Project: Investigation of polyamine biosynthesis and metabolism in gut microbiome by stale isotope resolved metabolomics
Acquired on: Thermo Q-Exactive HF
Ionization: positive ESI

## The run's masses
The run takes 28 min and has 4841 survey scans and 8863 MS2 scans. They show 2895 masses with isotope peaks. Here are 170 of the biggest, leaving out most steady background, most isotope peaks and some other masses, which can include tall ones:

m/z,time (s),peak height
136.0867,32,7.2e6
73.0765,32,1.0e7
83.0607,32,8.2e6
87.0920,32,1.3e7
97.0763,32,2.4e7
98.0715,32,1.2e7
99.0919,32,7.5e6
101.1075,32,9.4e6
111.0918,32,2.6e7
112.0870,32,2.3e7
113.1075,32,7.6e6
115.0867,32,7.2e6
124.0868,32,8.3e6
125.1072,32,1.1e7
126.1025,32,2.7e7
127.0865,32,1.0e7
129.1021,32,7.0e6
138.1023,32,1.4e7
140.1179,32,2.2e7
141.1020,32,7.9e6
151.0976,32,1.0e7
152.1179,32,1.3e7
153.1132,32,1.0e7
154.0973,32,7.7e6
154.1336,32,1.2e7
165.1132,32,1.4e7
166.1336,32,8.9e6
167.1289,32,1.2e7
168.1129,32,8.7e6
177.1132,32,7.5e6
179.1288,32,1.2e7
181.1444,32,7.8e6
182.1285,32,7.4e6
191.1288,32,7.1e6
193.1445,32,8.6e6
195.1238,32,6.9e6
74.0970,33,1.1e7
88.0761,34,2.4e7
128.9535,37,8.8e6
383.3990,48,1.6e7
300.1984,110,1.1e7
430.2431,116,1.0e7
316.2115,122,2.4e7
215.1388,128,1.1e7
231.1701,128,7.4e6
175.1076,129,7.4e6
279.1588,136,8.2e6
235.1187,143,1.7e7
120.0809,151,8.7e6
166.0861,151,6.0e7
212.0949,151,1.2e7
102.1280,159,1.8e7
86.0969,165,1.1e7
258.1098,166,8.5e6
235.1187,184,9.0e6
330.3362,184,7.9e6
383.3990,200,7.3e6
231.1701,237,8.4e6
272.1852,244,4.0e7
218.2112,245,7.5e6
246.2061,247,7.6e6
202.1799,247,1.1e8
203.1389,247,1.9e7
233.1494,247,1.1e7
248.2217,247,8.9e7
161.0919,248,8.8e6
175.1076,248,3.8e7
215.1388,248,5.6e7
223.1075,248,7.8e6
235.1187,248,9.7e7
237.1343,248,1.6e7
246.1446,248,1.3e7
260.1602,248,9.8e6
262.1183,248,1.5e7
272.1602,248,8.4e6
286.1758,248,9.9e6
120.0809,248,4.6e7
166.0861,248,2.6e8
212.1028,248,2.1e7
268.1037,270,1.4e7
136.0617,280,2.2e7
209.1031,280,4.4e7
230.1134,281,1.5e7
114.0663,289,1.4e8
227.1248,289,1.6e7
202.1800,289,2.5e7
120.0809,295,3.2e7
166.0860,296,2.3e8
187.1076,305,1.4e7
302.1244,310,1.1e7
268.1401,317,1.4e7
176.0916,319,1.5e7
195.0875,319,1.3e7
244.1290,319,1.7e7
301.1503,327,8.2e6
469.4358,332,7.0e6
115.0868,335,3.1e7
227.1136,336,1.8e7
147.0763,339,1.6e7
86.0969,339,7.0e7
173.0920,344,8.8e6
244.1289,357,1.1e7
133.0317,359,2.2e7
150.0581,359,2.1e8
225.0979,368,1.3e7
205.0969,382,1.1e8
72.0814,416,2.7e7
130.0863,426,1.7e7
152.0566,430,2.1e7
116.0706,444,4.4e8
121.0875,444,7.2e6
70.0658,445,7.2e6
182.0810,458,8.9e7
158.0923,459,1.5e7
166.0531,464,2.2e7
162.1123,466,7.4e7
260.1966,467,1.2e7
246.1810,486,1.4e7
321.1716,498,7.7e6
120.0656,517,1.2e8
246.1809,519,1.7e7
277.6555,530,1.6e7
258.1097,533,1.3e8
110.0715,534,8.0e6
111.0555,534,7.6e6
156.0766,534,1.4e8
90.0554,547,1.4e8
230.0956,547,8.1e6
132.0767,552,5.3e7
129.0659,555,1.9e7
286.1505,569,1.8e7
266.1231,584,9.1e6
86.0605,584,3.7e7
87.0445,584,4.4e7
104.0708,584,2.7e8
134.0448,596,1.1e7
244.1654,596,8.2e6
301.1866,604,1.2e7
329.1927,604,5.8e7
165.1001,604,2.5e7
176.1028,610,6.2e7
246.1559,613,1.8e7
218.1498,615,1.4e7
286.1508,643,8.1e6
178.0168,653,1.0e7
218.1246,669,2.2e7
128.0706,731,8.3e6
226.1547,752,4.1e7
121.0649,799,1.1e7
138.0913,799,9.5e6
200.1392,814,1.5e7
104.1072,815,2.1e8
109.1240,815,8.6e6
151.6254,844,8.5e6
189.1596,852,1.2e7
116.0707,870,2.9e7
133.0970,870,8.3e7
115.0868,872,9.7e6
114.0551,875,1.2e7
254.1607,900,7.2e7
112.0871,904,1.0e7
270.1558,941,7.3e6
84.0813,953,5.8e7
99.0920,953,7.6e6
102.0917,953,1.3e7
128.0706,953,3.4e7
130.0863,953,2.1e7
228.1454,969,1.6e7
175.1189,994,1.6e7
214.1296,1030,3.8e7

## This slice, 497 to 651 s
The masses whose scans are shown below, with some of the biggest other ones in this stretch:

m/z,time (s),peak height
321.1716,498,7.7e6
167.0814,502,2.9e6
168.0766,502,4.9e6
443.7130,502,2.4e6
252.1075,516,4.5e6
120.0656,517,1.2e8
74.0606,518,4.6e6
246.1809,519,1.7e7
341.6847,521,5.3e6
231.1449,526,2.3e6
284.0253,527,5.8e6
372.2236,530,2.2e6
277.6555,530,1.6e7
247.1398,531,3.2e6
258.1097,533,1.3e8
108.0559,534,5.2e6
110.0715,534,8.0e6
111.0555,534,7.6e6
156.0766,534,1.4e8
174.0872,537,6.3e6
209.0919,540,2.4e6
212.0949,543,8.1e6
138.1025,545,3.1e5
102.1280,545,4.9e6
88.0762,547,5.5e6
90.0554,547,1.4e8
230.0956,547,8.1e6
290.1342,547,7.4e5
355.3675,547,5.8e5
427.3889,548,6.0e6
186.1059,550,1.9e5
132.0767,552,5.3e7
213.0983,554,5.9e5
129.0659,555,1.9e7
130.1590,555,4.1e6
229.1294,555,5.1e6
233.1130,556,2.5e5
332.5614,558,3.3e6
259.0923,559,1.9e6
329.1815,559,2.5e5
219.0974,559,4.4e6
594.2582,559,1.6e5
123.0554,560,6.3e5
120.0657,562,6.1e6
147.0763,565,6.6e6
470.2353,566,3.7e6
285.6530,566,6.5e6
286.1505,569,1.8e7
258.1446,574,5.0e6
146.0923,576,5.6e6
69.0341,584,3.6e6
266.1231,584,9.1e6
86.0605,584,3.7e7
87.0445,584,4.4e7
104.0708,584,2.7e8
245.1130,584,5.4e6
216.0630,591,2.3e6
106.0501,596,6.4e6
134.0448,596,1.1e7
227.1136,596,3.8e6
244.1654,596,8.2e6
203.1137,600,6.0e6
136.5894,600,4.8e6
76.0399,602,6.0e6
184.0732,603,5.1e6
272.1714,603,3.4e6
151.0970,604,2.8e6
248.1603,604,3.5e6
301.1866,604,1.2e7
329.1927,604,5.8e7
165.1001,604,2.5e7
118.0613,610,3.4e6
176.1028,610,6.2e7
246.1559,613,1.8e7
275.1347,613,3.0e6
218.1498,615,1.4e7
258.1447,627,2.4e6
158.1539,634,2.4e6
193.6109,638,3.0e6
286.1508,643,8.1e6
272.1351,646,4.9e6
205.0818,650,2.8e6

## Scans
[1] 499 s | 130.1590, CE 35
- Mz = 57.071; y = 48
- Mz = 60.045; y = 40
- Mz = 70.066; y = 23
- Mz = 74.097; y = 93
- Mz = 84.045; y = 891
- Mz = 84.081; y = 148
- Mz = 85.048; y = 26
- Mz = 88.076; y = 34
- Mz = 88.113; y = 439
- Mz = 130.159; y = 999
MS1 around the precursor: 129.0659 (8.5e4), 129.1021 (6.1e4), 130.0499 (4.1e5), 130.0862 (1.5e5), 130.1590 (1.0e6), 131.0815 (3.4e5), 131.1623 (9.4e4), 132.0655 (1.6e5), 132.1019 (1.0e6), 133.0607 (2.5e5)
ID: Ion formula C8H20N+; adduct and structure open.

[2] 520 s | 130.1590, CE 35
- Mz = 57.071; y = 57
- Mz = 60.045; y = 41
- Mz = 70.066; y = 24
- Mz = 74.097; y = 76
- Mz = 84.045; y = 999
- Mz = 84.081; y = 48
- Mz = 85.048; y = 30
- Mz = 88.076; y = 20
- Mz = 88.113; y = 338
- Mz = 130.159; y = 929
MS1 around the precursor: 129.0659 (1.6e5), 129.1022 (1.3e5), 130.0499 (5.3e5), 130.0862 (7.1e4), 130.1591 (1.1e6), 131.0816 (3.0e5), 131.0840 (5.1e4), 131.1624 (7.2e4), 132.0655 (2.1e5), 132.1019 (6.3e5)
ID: Ion formula C8H20N+; adduct and structure open.

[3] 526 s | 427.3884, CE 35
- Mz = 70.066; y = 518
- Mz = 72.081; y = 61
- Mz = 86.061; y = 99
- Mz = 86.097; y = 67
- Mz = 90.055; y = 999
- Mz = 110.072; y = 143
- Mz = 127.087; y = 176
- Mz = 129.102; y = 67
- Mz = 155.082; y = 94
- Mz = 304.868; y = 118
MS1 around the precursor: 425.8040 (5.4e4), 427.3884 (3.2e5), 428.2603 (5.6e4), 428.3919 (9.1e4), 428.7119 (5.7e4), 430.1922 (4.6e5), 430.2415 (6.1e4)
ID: Best ion formula, uncertain: C25H51N2O3+.
Peaks:
  70.066: C4H8N+
  72.081: C4H10N+
  86.061: C4H8NO+
  86.097: C5H12N+
  90.055: C3H8NO2+
  127.087: C6H11N2O+
  129.102: C6H13N2O+
  155.082: C7H11N2O2+

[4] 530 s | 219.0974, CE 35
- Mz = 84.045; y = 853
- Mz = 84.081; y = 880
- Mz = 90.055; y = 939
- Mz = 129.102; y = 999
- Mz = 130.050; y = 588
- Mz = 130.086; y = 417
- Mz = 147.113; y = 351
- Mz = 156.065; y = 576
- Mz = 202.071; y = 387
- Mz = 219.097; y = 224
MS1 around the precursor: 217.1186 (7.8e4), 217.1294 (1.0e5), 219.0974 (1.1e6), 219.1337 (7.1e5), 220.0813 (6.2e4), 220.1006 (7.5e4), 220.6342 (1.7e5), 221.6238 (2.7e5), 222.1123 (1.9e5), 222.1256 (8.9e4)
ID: Likely formula C8H14N2O5 ([M+H]+, ion C8H15N2O5+).
Candidates for C8H14N2O5 [M+H]+, with the chance of each:
  0.11 CC(NC(=O)CCC(N)C(=O)O)C(=O)O
  0.89 none of these
Peaks:
  84.045: C4H6NO+
  84.081: C5H10N+
  90.055: C3H8NO2+
  129.102: C6H13N2O+ (loss of C2H2O4)
  130.050: C5H8NO3+ (loss of C3H7NO2)
  130.086: C6H12NO2+ (loss of C2H3NO3)
  147.113: C6H15N2O2+ (loss of C2O3)
  156.065: C7H10NO3+ (loss of CH5NO2)
  202.071: C8H12NO5+ (loss of NH3)
  219.097: C8H15N2O5+ (precursor)

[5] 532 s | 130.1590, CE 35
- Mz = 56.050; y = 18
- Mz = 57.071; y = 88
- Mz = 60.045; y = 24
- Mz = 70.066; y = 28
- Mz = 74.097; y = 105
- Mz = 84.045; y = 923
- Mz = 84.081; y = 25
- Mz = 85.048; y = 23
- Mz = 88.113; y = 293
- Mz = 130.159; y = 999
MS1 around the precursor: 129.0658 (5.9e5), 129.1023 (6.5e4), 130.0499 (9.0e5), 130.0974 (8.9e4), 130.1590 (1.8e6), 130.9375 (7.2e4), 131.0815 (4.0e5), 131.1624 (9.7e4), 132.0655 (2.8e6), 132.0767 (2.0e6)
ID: Ion formula C8H20N+; adduct and structure open.

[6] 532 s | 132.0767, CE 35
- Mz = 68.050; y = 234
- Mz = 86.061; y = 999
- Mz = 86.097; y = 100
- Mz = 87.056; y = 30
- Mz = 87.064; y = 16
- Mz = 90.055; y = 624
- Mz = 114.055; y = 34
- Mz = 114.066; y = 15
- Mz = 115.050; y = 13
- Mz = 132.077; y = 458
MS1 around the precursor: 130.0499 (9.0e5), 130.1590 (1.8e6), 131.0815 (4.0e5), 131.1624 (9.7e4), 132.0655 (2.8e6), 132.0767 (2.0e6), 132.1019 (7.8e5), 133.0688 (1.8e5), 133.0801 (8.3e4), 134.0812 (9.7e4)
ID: [M+H]+, C4H9N3O2, CN(CC(=O)O)C(=N)N, Creatine [level 2]. Class: Organic acids and derivatives > Carboxylic acids and derivatives.
Peaks:
  87.056: C3H7N2O+ (loss of CH3NO)
  90.055: C3H8NO2+ (loss of CH2N2)
  114.066: C4H8N3O+ (loss of H2O)
  115.050: C4H7N2O2+ (loss of NH3)
  132.077: C4H10N3O2+ (precursor)

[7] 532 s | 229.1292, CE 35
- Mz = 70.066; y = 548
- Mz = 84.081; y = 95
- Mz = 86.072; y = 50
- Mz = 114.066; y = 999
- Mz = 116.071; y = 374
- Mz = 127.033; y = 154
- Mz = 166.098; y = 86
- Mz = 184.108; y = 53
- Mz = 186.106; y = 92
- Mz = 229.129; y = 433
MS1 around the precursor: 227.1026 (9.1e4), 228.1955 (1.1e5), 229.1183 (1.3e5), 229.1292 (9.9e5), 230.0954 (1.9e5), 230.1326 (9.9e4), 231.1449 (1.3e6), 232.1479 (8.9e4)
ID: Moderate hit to N(delta)-(5-Methyl-4-oxo-2-imidazolin-2-yl)ornithine, N1=C(NCCCC(N)C(=O)O)NC(=O)C1C; C9H16N4O3 as [M+H]+. The formula is firmer than the structure. The spectrum does not separate it from Cc1[nH]c(NCCCC(N)C(=O)O)nc1O.
Peaks:
  70.066: C4H8N+
  86.072: C3H8N3+
  114.066: C4H8N3O+
  116.071: C5H10NO2+
  166.098: C8H12N3O+ (loss of CH5NO2)
  184.108: C8H14N3O2+ (loss of CH3NO)
  229.129: C9H17N4O3+ (precursor)

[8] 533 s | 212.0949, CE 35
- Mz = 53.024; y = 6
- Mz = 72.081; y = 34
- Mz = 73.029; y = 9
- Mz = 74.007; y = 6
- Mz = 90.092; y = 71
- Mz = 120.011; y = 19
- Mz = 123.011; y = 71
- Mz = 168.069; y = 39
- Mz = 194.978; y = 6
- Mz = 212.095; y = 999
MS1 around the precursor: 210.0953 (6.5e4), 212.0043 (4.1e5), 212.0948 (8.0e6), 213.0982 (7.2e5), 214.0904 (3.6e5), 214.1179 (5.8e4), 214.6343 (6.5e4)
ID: Ion formula C7H18NO4S+; adduct and structure open. Likely class: Organic sulfonic acids and derivatives.
Peaks:
  72.081: C4H10N+
  73.029: C3H5O2+
  74.007: C2H4NS+
  90.092: C4H12NO+
  123.011: C3H7O3S+ (loss of C4H11NO)
  168.069: C5H14NO3S+ (loss of C2H4O)
  212.095: C7H18NO4S+ (precursor)

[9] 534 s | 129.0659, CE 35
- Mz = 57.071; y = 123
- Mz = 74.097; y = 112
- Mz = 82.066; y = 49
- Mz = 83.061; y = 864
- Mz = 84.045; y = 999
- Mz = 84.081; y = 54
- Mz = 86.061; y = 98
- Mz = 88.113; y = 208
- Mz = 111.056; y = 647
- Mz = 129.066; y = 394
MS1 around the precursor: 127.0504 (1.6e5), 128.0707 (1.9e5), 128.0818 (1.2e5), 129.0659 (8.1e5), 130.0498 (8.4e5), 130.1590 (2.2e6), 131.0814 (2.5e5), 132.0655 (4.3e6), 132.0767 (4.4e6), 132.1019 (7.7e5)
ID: Ion formula C5H9N2O2+; adduct and structure open. Likely class: Carboxylic acids and derivatives.
Peaks:
  57.071: C4H9+ (loss of CN2O2)
  83.061: C4H7N2+ (loss of CH2O2)
  84.045: C4H6NO+ (loss of CH3NO)
  86.061: C4H8NO+ (loss of HNCO)
  111.056: C5H7N2O+ (loss of H2O)
  129.066: C5H9N2O2+ (precursor)

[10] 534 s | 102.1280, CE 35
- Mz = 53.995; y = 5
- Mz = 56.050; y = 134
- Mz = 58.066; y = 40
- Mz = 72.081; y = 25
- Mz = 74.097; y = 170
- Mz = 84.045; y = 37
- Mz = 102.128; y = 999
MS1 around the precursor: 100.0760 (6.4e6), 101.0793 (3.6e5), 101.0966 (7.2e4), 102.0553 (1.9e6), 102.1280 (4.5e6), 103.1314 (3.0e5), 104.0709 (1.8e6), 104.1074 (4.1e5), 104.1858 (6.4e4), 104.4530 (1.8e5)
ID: Tentatively Triethylamine, CCN(CC)CC (C6H15N, [M+H]+). Likely class: Organonitrogen compounds.
Candidates for C6H15N [M+H]+, with the chance of each:
  0.53 Triethylamine, CCN(CC)CC
  0.47 none of these
Peaks:
  58.066: C3H8N+ (loss of C3H8)
  72.081: C4H10N+ (loss of C2H6)
  74.097: C4H12N+ (loss of C2H4)
  102.128: C6H16N+ (precursor)

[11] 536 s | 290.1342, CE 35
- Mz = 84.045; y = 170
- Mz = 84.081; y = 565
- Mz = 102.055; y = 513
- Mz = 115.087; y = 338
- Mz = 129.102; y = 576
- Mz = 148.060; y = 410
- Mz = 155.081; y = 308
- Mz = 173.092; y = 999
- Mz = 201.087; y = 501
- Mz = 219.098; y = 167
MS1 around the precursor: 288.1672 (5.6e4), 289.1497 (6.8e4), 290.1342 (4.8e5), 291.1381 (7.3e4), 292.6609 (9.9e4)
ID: [M+H]+ of C11H19N3O6; a weak lead is Ala-Ala-Glu, CC(N)C(=O)NC(C)C(=O)NC(CCC(=O)O)C(=O)O or something close to it.
Peaks:
  84.045: C4H6NO+
  84.081: C5H10N+
  102.055: C4H8NO2+
  115.087: C5H11N2O+
  129.102: C6H13N2O+
  148.060: C5H10NO4+
  155.081: C7H11N2O2+
  173.092: C7H13N2O3+
  201.087: C8H13N2O4+ (loss of C3H7NO2)
  219.098: C8H15N2O5+ (loss of C3H5NO)

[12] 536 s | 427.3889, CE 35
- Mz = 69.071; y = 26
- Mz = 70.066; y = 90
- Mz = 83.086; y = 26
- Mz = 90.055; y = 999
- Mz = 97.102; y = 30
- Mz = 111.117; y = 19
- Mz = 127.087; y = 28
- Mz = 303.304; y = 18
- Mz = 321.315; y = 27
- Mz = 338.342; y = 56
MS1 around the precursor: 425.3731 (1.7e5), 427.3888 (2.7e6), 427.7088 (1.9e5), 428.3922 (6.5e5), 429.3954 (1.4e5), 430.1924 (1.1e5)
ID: Tentatively the lipid FA 22:1 amide of alanine (C25H47NO3, [M+NH4]+).
Peaks:
  70.066: C4H8N+
  90.055: C3H8NO2+
  338.342: C22H44NO+ (loss of C3H7NO2)

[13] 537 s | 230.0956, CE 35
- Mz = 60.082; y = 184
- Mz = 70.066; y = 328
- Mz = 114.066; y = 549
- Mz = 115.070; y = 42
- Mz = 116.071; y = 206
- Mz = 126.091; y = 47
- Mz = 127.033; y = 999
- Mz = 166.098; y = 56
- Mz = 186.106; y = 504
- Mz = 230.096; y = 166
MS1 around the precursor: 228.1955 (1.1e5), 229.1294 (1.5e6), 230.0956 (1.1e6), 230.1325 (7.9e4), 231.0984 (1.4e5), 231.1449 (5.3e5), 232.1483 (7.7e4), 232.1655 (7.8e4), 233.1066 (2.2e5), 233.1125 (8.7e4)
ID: Formula C9H15N3O2S, ion [M+H]+. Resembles Ergothioneine (C[N+](C)(C)C(Cc1c[nH]c(=S)[nH]1)C(=O)[O-]) but not peak for peak; possibly an isomer.
Peaks:
  60.082: C3H10N+
  127.033: C5H7N2S+
  186.106: C8H16N3S+ (loss of CO2)
  230.096: C9H16N3O2S+ (precursor)

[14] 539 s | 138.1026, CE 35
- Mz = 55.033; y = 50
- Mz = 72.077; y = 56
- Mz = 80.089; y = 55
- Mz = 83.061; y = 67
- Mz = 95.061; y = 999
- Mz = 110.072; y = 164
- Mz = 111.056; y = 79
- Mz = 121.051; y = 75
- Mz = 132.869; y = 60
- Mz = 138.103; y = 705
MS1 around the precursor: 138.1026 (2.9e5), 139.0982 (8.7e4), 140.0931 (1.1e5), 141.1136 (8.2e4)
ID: Likely formula C7H11N3 ([M+H]+, ion C7H12N3+).
Peaks:
  83.061: C4H7N2+ (loss of C3H5N)
  95.061: C5H7N2+ (loss of C2H5N)
  110.072: C5H8N3+ (loss of C2H4)
  138.103: C7H12N3+ (precursor)

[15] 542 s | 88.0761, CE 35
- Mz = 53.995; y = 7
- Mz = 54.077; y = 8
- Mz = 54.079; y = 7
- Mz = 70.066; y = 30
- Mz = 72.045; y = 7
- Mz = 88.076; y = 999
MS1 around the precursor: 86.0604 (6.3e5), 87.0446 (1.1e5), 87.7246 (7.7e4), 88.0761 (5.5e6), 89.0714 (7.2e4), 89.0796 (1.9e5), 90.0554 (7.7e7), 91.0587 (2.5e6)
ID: Precursor loses H2O to 70.066. Small ions: 70.066 C4H8N+.

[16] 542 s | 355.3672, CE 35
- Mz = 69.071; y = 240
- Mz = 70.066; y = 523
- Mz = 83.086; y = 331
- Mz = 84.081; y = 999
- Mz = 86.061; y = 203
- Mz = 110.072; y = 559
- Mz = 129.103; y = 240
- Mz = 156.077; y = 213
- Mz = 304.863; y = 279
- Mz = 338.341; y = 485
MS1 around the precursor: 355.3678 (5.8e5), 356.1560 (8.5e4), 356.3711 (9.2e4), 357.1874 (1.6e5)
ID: Likely formula C22H43NO ([M+NH4]+, ion C22H47N2O+). This scan alone may not settle the call.
Peaks:
  69.071: C5H9+
  70.066: C4H8N+
  83.086: C6H11+
  84.081: C5H10N+
  86.061: C4H8NO+
  129.103: C6H13N2O+

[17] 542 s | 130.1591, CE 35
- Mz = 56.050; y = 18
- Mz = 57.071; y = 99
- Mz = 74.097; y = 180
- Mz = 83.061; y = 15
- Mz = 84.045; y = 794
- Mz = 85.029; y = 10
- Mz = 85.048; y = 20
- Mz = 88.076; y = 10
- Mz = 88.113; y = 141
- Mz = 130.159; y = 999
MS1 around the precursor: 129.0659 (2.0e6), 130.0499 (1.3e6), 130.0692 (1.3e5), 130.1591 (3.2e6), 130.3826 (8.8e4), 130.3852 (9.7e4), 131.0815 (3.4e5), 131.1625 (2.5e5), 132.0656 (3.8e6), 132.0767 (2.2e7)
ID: Ion formula C8H20N+; adduct and structure open.

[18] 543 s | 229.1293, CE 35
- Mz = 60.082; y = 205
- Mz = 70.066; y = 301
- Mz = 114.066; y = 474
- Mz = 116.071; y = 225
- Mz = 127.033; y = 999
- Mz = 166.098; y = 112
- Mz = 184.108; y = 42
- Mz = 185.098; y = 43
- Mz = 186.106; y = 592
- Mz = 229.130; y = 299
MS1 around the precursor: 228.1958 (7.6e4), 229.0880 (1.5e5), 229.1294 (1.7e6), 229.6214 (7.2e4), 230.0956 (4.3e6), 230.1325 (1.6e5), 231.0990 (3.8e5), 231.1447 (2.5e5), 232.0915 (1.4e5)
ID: Tentatively CC1NC(=NCCCC(N)C(=O)O)N=C1O (C9H16N4O3, [M+H]+).

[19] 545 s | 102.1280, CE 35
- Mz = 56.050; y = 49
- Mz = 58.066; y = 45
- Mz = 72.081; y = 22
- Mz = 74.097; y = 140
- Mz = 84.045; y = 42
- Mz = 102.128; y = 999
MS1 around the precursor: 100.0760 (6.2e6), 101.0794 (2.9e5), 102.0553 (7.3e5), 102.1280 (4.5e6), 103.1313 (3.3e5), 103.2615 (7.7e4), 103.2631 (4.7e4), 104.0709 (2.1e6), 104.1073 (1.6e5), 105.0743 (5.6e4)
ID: Best ion formula, uncertain: C6H16N+. Likely class: Organonitrogen compounds.
Candidates for C6H15N [M+H]+, with the chance of each:
  0.41 Triethylamine, CCN(CC)CC
  0.13 hexylamine, CCCCCCN
  0.46 none of these
Peaks:
  58.066: C3H8N+ (loss of C3H8)
  72.081: C4H10N+ (loss of C2H6)
  74.097: C4H12N+ (loss of C2H4)
  102.128: C6H16N+ (precursor)

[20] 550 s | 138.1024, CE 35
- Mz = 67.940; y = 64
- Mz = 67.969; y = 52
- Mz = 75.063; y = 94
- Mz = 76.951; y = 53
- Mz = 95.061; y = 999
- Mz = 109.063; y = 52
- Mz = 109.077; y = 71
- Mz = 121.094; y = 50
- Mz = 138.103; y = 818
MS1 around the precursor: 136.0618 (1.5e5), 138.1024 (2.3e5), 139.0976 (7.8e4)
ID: Likely formula C7H11N3 ([M+H]+, ion C7H12N3+).
Peaks:
  95.061: C5H7N2+ (loss of C2H5N)
  109.077: C6H9N2+ (loss of CH3N)
  138.103: C7H12N3+ (precursor)

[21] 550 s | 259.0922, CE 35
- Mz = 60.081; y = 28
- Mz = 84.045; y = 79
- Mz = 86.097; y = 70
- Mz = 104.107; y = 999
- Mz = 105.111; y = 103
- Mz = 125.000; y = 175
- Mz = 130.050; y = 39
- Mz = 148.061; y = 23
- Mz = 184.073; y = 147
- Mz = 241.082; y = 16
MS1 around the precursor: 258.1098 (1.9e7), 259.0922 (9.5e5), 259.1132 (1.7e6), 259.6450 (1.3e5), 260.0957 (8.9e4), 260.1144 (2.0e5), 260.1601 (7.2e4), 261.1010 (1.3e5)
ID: Ion formula C10H15N2O6+; adduct and structure open. The spectrum may be mixed.

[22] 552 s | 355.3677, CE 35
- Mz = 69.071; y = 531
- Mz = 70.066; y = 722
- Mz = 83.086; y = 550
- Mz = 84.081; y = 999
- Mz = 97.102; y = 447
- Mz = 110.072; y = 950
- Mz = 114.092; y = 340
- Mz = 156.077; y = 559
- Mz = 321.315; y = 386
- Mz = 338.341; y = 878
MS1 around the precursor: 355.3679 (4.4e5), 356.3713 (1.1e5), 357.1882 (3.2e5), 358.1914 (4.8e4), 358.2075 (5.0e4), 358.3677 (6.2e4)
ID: Likely formula C22H43NO ([M+NH4]+, ion C22H47N2O+). This scan alone may not settle the call.
Peaks:
  69.071: C5H9+
  70.066: C4H8N+
  83.086: C6H11+
  84.081: C5H10N+
  97.102: C7H13+
  114.092: C6H12NO+

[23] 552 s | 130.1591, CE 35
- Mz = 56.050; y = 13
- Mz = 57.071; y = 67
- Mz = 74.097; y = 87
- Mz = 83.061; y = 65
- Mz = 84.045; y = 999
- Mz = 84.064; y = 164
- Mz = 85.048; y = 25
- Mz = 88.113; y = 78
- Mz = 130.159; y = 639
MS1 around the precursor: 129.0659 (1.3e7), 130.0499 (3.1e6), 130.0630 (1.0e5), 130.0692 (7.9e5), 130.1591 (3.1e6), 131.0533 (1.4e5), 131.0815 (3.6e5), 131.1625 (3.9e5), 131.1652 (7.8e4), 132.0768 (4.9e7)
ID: Ion formula C8H20N+; adduct and structure open. This scan alone may not settle the call. Some main peaks are unassigned, so the spectrum may be mixed. The spectrum may be mixed.

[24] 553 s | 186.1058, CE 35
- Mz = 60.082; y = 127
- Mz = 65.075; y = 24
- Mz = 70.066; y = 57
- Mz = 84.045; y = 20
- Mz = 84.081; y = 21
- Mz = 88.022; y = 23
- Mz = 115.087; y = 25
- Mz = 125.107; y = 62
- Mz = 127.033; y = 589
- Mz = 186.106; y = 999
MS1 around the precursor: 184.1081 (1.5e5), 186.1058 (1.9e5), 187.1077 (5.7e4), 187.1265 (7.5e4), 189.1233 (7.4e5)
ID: This mass peaks at the same time as that of scan 13, which has this ion among its fragments, so it may be a piece formed before the scan. From this scan alone: Precursor loses C3H9N to 127.033. Small ions: 125.107 C7H13N2+, 70.066 C4H8N+.

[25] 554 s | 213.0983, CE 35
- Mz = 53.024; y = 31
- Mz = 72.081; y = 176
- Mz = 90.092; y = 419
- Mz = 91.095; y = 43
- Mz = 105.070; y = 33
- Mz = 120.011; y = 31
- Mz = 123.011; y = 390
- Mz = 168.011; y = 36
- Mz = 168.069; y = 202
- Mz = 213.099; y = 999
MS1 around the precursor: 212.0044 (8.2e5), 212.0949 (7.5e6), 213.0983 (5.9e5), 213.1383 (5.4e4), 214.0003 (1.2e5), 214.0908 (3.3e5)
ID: Ion formula C7H18NO4S+; adduct and structure open. The selected precursor is its M+1 isotope peak.

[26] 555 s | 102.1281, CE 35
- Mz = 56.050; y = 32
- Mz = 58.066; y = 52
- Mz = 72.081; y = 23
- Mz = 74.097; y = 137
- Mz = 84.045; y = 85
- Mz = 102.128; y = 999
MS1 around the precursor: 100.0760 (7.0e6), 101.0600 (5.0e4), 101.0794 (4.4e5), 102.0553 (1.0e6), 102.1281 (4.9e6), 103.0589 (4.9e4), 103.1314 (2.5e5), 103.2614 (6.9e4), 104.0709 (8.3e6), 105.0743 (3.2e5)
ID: Likely formula C6H15N ([M+H]+, ion C6H16N+). Likely class: Organonitrogen compounds.
Candidates for C6H15N [M+H]+, with the chance of each:
  0.44 Triethylamine, CCN(CC)CC
  0.11 hexylamine, CCCCCCN
  0.45 none of these
Peaks:
  58.066: C3H8N+ (loss of C3H8)
  72.081: C4H10N+ (loss of C2H6)
  74.097: C4H12N+ (loss of C2H4)
  102.128: C6H16N+ (precursor)

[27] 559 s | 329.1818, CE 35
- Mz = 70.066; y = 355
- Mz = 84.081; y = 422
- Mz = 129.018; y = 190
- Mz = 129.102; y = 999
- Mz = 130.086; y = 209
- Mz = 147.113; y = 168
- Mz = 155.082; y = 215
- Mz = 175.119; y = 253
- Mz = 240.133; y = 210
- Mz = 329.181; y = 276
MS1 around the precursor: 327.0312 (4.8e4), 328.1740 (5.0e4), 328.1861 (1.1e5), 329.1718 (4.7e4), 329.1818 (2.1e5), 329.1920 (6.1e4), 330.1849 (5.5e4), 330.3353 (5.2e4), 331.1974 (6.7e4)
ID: Best ion formula, uncertain: C14H25N4O5+.
Peaks:
  70.066: C4H8N+
  84.081: C5H10N+
  129.018: C5H5O4+
  129.102: C6H13N2O+
  130.086: C6H12NO2+
  147.113: C6H15N2O2+
  155.082: C7H11N2O2+
  175.119: C6H15N4O2+
  329.181: C14H25N4O5+ (precursor)

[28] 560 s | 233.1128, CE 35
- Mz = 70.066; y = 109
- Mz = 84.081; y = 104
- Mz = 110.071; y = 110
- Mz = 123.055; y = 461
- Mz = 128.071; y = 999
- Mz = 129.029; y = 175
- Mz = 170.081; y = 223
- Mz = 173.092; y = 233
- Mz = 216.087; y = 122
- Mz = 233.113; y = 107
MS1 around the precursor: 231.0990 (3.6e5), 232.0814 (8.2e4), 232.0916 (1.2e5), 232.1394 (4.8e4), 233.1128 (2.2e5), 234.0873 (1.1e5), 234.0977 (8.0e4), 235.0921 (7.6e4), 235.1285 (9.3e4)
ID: Tentatively N-acetyl-LL-2,6-diaminopimelic acid, CC(=O)NC(CCCC(N)C(=O)O)C(=O)O (C9H16N2O5, [M+H]+).
Candidates for C9H16N2O5 [M+H]+, with the chance of each:
  0.65 N-acetyl-LL-2,6-diaminopimelic acid, CC(=O)NC(CCCC(N)C(=O)O)C(=O)O
  0.35 none of these
Peaks:
  70.066: C4H8N+
  84.081: C5H10N+
  123.055: C6H7N2O+
  128.071: C6H10NO2+
  170.081: C8H12NO3+ (loss of CH5NO2)
  173.092: C7H13N2O3+ (loss of C2H4O2)
  216.087: C9H14NO5+ (loss of NH3)
  233.113: C9H17N2O5+ (precursor)

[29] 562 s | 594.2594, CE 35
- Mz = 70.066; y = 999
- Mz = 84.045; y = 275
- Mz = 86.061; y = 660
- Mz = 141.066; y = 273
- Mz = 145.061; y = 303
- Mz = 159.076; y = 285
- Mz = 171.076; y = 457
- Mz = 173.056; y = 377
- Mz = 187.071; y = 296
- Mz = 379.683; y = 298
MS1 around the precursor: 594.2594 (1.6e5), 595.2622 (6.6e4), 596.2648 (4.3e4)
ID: Formula candidates: C35H36N3O6+, score 0.26. Small ions: 173.056 C6H9N2O4+, 171.076 C7H11N2O3+, 159.076 C6H11N2O3+, 145.061 C5H9N2O3+, 141.066 C6H9N2O2+, 86.061 C4H8NO+, 84.045 C4H6NO+, 70.066 C4H8N+.

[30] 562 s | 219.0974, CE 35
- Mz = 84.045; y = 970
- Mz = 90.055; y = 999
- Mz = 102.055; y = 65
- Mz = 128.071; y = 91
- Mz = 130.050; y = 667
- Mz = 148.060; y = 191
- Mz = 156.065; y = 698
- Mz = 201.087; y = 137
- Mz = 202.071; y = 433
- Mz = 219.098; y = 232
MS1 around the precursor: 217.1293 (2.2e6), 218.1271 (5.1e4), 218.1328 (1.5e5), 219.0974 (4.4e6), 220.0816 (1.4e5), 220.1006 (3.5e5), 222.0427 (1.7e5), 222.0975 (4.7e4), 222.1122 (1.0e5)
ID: Ion formula C8H15N2O5+; adduct and structure open. Likely class: Carboxylic acids and derivatives.
Peaks:
  84.045: C4H6NO+
  90.055: C3H8NO2+
  102.055: C4H8NO2+
  128.071: C6H10NO2+ (loss of C2H5NO3)
  130.050: C5H8NO3+ (loss of C3H7NO2)
  148.060: C5H10NO4+ (loss of C3H5NO)
  156.065: C7H10NO3+ (loss of CH5NO2)
  201.087: C8H13N2O4+ (loss of H2O)
  202.071: C8H12NO5+ (loss of NH3)
  219.098: C8H15N2O5+ (precursor)

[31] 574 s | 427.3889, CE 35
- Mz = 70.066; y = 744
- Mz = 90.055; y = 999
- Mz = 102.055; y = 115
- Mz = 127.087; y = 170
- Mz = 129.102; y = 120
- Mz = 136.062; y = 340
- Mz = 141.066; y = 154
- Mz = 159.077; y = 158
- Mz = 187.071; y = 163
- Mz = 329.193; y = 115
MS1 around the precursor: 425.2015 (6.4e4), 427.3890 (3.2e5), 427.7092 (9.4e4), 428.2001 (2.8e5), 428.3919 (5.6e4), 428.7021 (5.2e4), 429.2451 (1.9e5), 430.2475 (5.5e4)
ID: Tentatively the lipid FA 22:1 amide of alanine (C25H47NO3, [M+NH4]+).
Peaks:
  70.066: C4H8N+
  90.055: C3H8NO2+
  102.055: C4H8NO2+
  127.087: C6H11N2O+
  129.102: C6H13N2O+
  141.066: C6H9N2O2+
  159.077: C6H11N2O3+

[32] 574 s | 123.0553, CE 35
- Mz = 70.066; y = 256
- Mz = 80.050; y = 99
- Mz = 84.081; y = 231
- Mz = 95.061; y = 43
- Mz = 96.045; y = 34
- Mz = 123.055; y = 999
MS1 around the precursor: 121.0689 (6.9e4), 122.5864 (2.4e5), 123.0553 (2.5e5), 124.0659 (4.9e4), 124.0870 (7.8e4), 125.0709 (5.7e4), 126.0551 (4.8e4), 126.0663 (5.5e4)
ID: Best ion formula, uncertain: C6H7N2O+. This scan alone may not settle the call.

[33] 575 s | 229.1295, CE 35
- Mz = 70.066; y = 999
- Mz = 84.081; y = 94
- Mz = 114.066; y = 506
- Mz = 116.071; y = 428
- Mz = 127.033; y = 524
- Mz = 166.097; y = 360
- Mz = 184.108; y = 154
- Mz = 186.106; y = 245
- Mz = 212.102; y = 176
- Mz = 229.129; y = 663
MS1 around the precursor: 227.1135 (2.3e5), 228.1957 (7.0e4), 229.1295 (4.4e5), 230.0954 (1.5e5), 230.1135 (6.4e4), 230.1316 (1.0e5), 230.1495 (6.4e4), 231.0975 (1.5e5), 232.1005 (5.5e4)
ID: Tentatively CC1NC(=NCCCC(N)C(=O)O)N=C1O (C9H16N4O3, [M+H]+). Likely class: Carboxylic acids and derivatives.
Candidates for C9H16N4O3 [M+H]+, with the chance of each:
  0.66 CC1NC(=NCCCC(N)C(=O)O)N=C1O
  0.04 CC1N=C(NC(CCCN)C(=O)O)NC1=O
  0.04 CC1C(=O)NC(=N)N1CCCC(N)C(=O)O
  0.26 none of these
Peaks:
  70.066: C4H8N+
  84.081: C5H10N+
  114.066: C4H8N3O+
  116.071: C5H10NO2+
  166.097: C8H12N3O+ (loss of CH5NO2)
  184.108: C8H14N3O2+ (loss of CH3NO)
  229.129: C9H17N4O3+ (precursor)

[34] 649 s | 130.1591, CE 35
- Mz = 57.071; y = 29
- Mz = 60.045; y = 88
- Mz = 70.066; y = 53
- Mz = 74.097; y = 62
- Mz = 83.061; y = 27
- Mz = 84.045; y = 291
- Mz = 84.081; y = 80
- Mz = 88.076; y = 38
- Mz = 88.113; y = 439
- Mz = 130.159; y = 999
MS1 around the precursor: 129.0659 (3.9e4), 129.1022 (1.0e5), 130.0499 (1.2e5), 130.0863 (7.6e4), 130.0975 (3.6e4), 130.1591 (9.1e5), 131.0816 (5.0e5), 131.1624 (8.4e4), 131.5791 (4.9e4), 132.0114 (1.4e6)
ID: Ion formula C8H20N+; adduct and structure open.

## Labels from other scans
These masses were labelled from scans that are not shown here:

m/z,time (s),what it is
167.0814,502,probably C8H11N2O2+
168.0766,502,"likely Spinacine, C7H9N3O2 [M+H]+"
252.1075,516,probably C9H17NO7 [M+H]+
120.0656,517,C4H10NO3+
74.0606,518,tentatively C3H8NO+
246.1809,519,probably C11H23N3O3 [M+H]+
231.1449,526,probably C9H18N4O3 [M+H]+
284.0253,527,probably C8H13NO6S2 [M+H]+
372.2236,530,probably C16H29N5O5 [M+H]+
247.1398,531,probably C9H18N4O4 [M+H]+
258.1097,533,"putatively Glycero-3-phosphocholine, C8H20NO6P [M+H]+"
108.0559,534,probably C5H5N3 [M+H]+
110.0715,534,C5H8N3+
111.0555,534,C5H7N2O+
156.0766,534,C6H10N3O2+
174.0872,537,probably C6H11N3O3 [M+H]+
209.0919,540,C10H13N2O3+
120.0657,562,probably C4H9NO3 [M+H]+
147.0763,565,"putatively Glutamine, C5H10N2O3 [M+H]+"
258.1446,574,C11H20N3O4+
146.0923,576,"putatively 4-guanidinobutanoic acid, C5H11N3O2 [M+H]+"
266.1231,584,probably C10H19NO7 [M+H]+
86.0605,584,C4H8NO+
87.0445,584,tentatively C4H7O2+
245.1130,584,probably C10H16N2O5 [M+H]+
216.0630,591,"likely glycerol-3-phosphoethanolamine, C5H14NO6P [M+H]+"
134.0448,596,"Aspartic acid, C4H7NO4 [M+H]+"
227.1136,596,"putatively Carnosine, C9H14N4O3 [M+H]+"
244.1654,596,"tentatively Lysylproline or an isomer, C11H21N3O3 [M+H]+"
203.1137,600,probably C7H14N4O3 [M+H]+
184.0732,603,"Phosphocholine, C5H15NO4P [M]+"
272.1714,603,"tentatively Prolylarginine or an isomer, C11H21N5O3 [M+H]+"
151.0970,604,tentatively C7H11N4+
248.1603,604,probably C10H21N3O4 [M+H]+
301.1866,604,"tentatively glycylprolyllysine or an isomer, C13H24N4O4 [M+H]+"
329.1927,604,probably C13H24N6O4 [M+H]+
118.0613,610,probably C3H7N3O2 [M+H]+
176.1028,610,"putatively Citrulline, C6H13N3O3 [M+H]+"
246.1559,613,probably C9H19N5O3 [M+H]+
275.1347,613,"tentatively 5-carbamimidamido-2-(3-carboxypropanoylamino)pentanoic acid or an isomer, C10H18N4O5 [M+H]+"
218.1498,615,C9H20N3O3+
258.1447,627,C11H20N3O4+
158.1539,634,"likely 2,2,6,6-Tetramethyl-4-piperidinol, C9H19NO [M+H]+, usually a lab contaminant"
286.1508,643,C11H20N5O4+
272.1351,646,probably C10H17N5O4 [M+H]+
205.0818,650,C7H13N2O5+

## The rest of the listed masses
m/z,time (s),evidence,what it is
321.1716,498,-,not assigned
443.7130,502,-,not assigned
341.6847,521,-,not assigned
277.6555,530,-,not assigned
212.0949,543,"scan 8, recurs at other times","C7H18NO4S+ (perhaps background, or a peak's tail)"
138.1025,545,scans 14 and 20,probably C7H11N3 [M+H]+
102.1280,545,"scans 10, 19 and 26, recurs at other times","tentatively Triethylamine, C6H15N [M+H]+, usually a lab contaminant (perhaps background, or a peak's tail)"
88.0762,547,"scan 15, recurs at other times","not assigned (perhaps background, or a peak's tail)"
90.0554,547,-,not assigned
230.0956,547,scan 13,"tentatively Ergothioneine or an isomer, C9H15N3O2S [M+H]+"
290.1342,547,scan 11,"tentatively Ala-Ala-Glu or an isomer, C11H19N3O6 [M+H]+"
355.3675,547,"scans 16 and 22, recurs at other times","probably C22H43NO [M+NH4]+ (perhaps background, or a peak's tail)"
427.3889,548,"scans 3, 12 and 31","tentatively FA 22:1 amide of alanine, C25H47NO3 [M+NH4]+"
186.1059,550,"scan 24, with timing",probably an in-source fragment of the molecule that gives 230.0956 (tentatively Ergothioneine or an isomer)
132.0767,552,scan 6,"putatively Creatine, C4H9N3O2 [M+H]+"
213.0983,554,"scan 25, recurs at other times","perhaps an isotope peak of C7H18NO4S+ (perhaps background, or a peak's tail)"
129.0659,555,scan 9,C5H9N2O2+
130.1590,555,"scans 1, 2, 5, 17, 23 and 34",probably C8H20N+
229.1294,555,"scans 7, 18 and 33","tentatively N(delta)-(5-Methyl-4-oxo-2-imidazolin-2-yl)ornithine or an isomer, C9H16N4O3 [M+H]+"
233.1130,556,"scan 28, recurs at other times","tentatively N-acetyl-LL-2,6-diaminopimelic acid, C9H16N2O5 [M+H]+ (perhaps background, or a peak's tail)"
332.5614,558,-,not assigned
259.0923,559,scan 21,probably C10H15N2O6+ (the spectrum may be mixed)
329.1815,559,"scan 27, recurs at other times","tentatively C14H25N4O5+ (perhaps background, or a peak's tail)"
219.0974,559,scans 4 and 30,probably C8H14N2O5 [M+H]+
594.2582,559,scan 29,not assigned
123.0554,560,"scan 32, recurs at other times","tentatively C6H7N2O+ (perhaps background, or a peak's tail)"
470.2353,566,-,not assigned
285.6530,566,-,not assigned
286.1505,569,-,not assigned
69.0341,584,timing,probably [M+H-H2O]+ of the molecule that gives 87.0445 (tentatively C4H6O2)
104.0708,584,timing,probably [M+NH4]+ of the molecule that gives 87.0445 (tentatively C4H6O2)
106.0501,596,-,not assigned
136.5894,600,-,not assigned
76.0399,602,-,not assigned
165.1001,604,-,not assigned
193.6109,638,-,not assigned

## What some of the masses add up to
- At 547 s, 2 masses probably come from one molecule, tentatively Ergothioneine or an isomer (C9H15N3O2S): 230.0956 [M+H]+ and 186.1059 fragment.
- At 584 s, 3 masses probably come from one molecule, C4H6O2: 87.0445 [M+H]+, 104.0708 [M+NH4]+ and 69.0341 [M+H-H2O]+.